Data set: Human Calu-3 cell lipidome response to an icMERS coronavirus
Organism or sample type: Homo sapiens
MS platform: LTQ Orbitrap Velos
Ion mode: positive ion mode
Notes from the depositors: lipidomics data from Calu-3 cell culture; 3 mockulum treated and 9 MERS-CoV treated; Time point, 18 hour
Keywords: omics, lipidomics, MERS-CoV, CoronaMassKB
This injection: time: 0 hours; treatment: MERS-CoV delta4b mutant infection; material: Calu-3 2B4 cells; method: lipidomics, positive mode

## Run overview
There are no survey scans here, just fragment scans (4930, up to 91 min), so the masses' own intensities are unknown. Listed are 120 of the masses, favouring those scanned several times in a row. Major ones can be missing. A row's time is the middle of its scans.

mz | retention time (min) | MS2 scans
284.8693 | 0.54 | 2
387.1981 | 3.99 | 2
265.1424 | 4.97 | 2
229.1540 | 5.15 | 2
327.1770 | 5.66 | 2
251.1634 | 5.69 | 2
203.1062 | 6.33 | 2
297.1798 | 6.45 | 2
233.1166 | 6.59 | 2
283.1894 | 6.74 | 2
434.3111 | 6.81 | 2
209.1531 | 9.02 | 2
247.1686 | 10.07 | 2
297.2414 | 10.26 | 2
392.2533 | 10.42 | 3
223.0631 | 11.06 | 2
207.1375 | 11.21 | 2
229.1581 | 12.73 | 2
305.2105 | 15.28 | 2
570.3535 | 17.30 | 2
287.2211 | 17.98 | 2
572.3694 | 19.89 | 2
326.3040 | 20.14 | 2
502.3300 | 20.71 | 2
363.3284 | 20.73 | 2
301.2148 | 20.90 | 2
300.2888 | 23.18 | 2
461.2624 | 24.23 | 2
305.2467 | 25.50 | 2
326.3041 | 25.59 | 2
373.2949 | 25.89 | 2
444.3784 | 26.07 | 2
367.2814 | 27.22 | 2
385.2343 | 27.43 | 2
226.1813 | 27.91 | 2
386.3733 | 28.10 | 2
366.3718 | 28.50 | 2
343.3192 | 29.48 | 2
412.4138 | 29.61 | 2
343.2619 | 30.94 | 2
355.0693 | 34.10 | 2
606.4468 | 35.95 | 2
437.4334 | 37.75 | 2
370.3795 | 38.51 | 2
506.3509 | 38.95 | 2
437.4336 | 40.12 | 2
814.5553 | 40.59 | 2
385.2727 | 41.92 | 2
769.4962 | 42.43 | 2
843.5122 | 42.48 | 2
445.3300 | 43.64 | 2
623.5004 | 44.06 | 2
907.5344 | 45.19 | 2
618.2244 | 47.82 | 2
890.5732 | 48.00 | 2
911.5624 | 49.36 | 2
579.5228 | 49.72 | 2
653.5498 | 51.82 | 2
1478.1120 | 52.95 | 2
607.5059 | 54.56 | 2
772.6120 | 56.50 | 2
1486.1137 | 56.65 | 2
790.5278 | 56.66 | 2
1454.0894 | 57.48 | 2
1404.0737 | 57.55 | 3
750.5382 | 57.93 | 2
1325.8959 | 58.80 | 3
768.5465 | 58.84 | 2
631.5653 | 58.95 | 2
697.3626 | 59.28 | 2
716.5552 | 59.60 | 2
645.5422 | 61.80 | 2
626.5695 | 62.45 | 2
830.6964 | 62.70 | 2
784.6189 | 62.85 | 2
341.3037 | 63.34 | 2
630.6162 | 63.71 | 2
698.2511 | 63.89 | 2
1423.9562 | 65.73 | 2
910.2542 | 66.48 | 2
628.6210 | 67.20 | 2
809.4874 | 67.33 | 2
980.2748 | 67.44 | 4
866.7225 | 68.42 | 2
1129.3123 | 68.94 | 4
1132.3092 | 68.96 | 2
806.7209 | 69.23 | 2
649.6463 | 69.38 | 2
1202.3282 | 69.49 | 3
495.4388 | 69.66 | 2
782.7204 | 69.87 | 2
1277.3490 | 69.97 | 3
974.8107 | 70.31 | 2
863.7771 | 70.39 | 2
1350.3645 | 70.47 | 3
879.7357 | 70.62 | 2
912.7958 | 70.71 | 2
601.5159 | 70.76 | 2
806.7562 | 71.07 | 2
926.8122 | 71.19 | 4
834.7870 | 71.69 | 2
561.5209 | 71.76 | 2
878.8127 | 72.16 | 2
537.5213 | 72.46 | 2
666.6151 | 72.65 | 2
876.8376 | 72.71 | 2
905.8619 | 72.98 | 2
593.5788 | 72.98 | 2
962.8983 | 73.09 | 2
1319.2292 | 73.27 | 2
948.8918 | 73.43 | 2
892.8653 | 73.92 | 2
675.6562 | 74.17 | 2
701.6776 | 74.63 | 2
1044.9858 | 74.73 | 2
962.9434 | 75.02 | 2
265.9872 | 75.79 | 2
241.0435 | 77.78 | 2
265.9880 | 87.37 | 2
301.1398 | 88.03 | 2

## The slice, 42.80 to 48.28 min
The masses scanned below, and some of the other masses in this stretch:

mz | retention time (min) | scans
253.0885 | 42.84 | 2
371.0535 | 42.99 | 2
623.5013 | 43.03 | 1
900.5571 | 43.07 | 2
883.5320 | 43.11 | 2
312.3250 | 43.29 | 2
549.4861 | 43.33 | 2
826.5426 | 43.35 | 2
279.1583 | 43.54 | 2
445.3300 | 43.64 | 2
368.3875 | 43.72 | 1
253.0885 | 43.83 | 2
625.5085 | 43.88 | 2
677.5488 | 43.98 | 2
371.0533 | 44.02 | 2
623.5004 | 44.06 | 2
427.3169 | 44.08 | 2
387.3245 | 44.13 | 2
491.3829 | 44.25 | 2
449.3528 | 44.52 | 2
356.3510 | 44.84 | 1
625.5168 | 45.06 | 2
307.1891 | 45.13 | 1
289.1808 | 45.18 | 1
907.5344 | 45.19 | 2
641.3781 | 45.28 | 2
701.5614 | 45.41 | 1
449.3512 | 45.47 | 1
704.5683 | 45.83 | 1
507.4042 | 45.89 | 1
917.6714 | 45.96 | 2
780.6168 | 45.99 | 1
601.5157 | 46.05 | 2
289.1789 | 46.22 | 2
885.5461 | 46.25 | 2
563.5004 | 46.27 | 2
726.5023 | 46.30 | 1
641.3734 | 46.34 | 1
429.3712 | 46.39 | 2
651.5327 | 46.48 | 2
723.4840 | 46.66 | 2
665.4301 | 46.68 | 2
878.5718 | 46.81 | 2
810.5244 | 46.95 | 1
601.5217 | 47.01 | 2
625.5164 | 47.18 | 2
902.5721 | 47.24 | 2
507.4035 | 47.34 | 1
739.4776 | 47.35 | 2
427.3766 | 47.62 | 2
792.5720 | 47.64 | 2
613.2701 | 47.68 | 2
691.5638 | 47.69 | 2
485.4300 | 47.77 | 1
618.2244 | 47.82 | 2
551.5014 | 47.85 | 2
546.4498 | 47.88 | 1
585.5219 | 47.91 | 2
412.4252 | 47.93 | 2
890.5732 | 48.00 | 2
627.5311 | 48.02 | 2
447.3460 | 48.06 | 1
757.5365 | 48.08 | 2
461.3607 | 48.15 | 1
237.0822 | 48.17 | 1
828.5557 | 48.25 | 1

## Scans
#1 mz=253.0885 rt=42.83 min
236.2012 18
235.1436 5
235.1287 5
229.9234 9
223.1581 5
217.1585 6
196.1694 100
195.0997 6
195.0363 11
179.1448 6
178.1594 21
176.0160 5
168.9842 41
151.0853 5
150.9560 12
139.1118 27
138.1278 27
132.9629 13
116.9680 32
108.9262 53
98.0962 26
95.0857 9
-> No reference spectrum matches. Formula: undetermined. Small ions: 139.1118 C9H15O+, 95.0857 C7H11+.

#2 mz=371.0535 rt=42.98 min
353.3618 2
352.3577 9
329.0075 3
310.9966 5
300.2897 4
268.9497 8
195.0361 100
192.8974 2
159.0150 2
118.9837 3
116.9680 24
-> Likely metal adduct ion.

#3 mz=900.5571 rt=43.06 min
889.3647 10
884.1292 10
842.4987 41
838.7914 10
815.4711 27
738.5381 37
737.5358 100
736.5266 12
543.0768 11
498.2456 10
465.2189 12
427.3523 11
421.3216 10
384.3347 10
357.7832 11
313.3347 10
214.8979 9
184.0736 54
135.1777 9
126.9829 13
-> Tentative composition C47H83NO13P+. This ion alone may not settle the call.
Assigned peaks:
  184.0736 = C5H15NO4P+
  498.2456 = C21H41NO10P+
  736.5266 = C42H75NO7P+ loss of C5H8O6
  815.4711 = C42H72O13P+ loss of C5H11N

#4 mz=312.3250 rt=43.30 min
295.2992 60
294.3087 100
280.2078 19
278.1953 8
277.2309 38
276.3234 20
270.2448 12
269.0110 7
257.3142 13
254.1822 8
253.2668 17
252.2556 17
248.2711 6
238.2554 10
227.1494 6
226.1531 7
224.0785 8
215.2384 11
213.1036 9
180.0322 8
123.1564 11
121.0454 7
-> Tentative composition C20H42NO+. Much of the strong signal is not assigned to this ion.

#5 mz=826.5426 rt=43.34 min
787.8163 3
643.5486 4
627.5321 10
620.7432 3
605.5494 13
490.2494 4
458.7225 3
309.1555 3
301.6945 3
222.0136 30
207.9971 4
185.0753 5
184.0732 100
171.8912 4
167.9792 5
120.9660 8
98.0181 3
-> Tentative composition C41H81NO13P+. This ion alone may not settle the call.
Assigned peaks:
  184.0732 = C5H15NO4P+
  605.5494 = C39H73O4+
  643.5486 = C38H75O7+ loss of C3H6NO6P

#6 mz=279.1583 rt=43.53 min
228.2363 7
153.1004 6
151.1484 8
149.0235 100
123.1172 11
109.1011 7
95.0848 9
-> Likely formula C16H22O4 ([M+H]+, ion C16H23O4+). Class: Benzene and substituted derivatives.
Assigned peaks:
  95.0848 = C7H11+ loss of C9H12O4
  109.1011 = C8H13+ loss of C8H10O4
  123.1172 = C9H15+ loss of C7H8O4
  149.0235 = C8H5O3+ loss of C8H18O
  151.1484 = C11H19+ loss of C5H4O4

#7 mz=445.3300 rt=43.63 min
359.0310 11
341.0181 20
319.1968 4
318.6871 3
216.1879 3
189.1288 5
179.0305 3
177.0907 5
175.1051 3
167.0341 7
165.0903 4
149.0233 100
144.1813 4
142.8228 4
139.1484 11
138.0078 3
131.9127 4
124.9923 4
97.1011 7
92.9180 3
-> Likely formula C28H44O4 ([M+H]+, ion C28H45O4+).
Assigned peaks:
  97.1011 = C7H13+
  139.1484 = C10H19+
  149.0233 = C8H5O3+
  167.0341 = C8H7O4+
  177.0907 = C11H13O2+
Ranked candidates for C28H44O4 [M+H]+:
  11% CCCCCCC=CCCOC(=O)c1ccccc1C(=O)OCCCCCCCCCC (in silico)
  89% not listed

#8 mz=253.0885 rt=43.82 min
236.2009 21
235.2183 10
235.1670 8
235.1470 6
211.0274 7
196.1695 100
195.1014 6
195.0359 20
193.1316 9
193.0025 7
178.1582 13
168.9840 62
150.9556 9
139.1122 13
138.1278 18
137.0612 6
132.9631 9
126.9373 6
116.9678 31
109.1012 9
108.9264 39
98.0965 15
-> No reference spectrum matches. Formula: undetermined. Small ions: 139.1122 C9H15O+, 109.1012 C8H13+.

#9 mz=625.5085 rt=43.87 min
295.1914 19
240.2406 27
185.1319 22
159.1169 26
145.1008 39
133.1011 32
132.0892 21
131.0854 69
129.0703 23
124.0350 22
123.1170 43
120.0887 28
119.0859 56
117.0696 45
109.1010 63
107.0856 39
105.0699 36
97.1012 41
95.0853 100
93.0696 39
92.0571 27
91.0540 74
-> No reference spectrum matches. Formula: undetermined. Small ions: 159.1169 C12H15+, 145.1008 C11H13+, 133.1011 C10H13+, 131.0854 C10H11+, 129.0703 C10H9+, 123.1170 C9H15+, 119.0859 C9H11+, 117.0696 C9H9+, 109.1010 C8H13+, 107.0856 C8H11+, 105.0699 C8H9+, 97.1012 C7H13+, 95.0853 C7H11+, 93.0696 C7H9+, 91.0540 C7H7+. Often a marker: 91.0540 (benzyl or tropylium); isomers are possible.

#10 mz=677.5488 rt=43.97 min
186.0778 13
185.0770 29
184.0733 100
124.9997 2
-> Likely inorganic or metal-containing ion. A better scan would help confirm this.

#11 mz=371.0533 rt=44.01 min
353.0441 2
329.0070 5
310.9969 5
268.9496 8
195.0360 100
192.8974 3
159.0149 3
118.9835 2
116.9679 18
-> Likely metal adduct ion.

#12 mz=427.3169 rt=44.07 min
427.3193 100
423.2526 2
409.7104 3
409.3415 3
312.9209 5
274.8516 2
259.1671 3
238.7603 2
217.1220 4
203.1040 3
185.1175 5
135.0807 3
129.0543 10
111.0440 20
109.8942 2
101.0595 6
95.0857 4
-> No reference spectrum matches. Candidate ion formulas, none certain: C26H44NaO3+ 0.24. Small ions: 135.0807 C9H11O+, 111.0440 C6H7O2+, 101.0595 C5H9O2+, 95.0857 C7H11+.

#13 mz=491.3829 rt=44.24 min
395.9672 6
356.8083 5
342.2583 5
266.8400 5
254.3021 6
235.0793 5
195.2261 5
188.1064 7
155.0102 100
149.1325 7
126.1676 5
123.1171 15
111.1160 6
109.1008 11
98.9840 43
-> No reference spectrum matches. Formula: undetermined. Small ions: 149.1325 C11H17+, 123.1171 C9H15+, 109.1008 C8H13+.

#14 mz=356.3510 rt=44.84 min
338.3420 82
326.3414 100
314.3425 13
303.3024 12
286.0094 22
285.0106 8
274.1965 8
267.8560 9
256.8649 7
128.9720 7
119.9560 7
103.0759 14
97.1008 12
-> Ion formula C22H46NO2+; adduct and structure open.
Assigned peaks:
  97.1008 = C7H13+
  103.0759 = C5H11O2+
  314.3425 = C20H44NO+ loss of C2H2O
  326.3414 = C21H44NO+ loss of CH2O
  338.3420 = C22H44NO+ loss of H2O

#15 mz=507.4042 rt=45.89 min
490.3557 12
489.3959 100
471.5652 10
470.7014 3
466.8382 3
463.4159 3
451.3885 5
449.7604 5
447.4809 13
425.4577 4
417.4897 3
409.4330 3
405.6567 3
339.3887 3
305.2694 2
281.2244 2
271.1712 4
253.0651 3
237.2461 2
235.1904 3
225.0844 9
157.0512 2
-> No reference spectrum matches. Candidate ion formulas, none certain: C31H55O5+ 0.60; C32H51N4O+ 0.12. If right, neutral C31H54O5, [M+H]+. Precursor loses H2O to 489.3959.

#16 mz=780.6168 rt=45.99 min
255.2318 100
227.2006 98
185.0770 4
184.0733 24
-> Likely formula C42H82O11 ([M+NH4]+, ion C42H86NO11+). Class: Glycerolipids.
Assigned peaks:
  227.2006 = C14H27O2+
  255.2318 = C16H31O2+
Ranked candidates for C42H82O11 [M+NH4]+:
  21% CCCCCCCCCCCCCC(=O)OCCOCCOCCOCCOCCOCCOCCOCCOC(=O)CCCCCCCCCCC (in silico)
  79% not listed

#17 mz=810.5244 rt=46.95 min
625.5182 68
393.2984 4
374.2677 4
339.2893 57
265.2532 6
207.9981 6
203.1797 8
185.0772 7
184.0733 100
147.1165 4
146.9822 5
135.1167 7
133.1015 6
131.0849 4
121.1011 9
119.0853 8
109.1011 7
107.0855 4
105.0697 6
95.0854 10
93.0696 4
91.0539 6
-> Likely formula C44H76NO10P ([M+H]+, ion C44H77NO10P+). Class: Glycerophospholipids.
Assigned peaks:
  91.0539 = C7H7+
  93.0696 = C7H9+
  95.0854 = C7H11+
  105.0697 = C8H9+
  107.0855 = C8H11+
  109.1011 = C8H13+
  119.0853 = C9H11+
  121.1011 = C9H13+
  133.1015 = C10H13+
  135.1167 = C10H15+
  184.0733 = C5H15NO4P+
  203.1797 = C15H23+
  265.2532 = C18H33O+
  339.2893 = C21H39O3+
  374.2677 = C23H36NO3+

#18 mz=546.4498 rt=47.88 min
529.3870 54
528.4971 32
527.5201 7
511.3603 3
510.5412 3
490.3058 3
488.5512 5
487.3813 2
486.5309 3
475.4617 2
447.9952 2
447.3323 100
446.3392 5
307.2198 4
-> Tentative composition C34H60NO4+. A better scan would help confirm this.
Assigned peaks:
  447.3323 = C27H45NO4+•

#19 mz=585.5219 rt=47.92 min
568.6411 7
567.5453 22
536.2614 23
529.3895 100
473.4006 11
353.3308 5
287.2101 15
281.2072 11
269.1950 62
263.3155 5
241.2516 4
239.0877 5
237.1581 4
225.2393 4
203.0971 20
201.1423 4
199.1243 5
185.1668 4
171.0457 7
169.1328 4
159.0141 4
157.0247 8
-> Tentative composition C39H69O3+. A better scan would help confirm this. Much of the strong signal is not assigned to this ion.

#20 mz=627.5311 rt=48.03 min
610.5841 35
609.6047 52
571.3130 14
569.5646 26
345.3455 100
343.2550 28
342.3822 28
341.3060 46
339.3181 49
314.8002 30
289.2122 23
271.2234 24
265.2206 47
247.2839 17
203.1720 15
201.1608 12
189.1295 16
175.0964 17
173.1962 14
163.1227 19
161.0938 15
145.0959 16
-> Ion formula C41H71O4+; adduct and structure open. A better scan would help confirm this. Much of the strong signal is not assigned to this ion.

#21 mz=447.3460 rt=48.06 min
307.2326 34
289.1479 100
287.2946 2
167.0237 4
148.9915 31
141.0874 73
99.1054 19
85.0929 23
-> Tentative composition C28H47O4+. A better scan would help confirm this. Much of the strong signal is not assigned to this ion.

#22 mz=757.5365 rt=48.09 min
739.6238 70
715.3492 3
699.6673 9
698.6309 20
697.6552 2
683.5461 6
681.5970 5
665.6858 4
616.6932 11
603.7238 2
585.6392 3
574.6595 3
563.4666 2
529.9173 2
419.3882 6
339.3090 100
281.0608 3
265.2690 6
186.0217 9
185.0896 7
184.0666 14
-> Tentative composition C42H78O9P+. A better scan would help confirm this. Much of the strong signal is not assigned to this ion.

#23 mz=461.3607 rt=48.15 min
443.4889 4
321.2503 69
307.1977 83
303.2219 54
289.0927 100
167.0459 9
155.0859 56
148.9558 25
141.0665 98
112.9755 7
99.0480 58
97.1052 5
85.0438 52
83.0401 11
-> Ion formula C29H49O4+; adduct and structure open. A better scan would help confirm this. Much of the strong signal is not assigned to this ion.

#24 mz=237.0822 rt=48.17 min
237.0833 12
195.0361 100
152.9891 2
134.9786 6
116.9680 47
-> Likely inorganic or metal-containing ion.

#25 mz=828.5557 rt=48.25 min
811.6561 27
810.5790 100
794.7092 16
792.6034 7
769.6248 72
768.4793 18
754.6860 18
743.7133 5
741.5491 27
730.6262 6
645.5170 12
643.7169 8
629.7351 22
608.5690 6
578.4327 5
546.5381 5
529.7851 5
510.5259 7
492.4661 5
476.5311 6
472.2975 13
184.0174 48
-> Tentative composition C41H83NO13P+. This ion alone may not settle the call. Much of the strong signal is not assigned to this ion.

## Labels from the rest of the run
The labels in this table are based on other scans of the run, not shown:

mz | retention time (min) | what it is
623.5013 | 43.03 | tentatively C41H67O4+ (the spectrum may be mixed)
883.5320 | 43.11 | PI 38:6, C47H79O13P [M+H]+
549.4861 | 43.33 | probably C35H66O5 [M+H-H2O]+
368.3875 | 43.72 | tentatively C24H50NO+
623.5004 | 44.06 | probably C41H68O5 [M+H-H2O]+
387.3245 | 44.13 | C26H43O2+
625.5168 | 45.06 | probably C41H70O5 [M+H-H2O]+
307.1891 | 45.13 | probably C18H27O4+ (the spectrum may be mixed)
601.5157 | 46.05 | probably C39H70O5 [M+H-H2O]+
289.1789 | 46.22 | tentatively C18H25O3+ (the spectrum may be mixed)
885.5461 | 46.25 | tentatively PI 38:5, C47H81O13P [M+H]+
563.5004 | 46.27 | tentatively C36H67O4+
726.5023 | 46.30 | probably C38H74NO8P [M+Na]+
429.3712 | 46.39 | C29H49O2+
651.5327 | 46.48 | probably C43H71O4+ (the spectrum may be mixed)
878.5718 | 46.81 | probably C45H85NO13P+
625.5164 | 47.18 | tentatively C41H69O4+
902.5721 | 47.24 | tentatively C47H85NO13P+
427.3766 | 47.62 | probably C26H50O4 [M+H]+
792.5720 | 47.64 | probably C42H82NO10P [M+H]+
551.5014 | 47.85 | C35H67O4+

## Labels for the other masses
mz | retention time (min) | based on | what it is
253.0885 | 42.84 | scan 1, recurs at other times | no label (perhaps background, or a peak's tail)
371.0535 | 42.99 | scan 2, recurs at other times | probably a metal adduct ion (perhaps background, or a peak's tail)
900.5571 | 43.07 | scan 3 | tentatively C47H83NO13P+
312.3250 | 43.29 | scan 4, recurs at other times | tentatively C20H42NO+ (the spectrum may be mixed) (perhaps background, or a peak's tail)
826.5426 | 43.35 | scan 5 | tentatively C41H81NO13P+
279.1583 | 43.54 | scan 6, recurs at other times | probably C16H22O4 [M+H]+ (perhaps background, or a peak's tail)
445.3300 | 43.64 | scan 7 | probably C28H44O4 [M+H]+
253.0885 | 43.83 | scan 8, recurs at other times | no label (perhaps background, or a peak's tail)
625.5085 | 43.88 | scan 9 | no label
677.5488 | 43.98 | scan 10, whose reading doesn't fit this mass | no label
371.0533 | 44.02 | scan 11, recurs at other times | probably a metal adduct ion (perhaps background, or a peak's tail)
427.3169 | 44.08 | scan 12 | no label
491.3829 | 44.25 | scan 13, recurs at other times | no label (perhaps background, or a peak's tail)
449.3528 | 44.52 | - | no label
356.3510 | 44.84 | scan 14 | C22H46NO2+
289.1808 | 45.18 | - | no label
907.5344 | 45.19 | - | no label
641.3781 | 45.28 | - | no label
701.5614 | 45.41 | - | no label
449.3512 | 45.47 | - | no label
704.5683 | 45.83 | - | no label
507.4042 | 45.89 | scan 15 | no label
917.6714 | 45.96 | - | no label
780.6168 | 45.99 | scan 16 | probably C42H82O11 [M+NH4]+
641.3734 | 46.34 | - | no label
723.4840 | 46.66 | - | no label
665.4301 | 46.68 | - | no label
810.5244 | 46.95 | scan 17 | probably C44H76NO10P [M+H]+
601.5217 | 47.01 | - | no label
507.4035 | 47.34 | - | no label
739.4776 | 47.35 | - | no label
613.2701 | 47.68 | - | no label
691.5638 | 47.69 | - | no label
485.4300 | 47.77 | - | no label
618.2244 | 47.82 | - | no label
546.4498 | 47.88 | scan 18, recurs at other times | tentatively C34H60NO4+ (perhaps background, or a peak's tail)
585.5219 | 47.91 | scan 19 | tentatively C39H69O3+ (the spectrum may be mixed)
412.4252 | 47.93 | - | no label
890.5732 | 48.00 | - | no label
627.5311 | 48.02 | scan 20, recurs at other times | probably C41H71O4+ (the spectrum may be mixed) (perhaps background, or a peak's tail)
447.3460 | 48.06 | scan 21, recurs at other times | tentatively C28H47O4+ (the spectrum may be mixed) (perhaps background, or a peak's tail)
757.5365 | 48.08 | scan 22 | tentatively C42H78O9P+ (the spectrum may be mixed)
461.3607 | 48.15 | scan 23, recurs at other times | probably C29H49O4+ (the spectrum may be mixed) (perhaps background, or a peak's tail)
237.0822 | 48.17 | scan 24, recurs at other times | probably an inorganic or metal-containing ion (perhaps background, or a peak's tail)
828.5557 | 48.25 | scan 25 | tentatively C41H83NO13P+ (the spectrum may be mixed)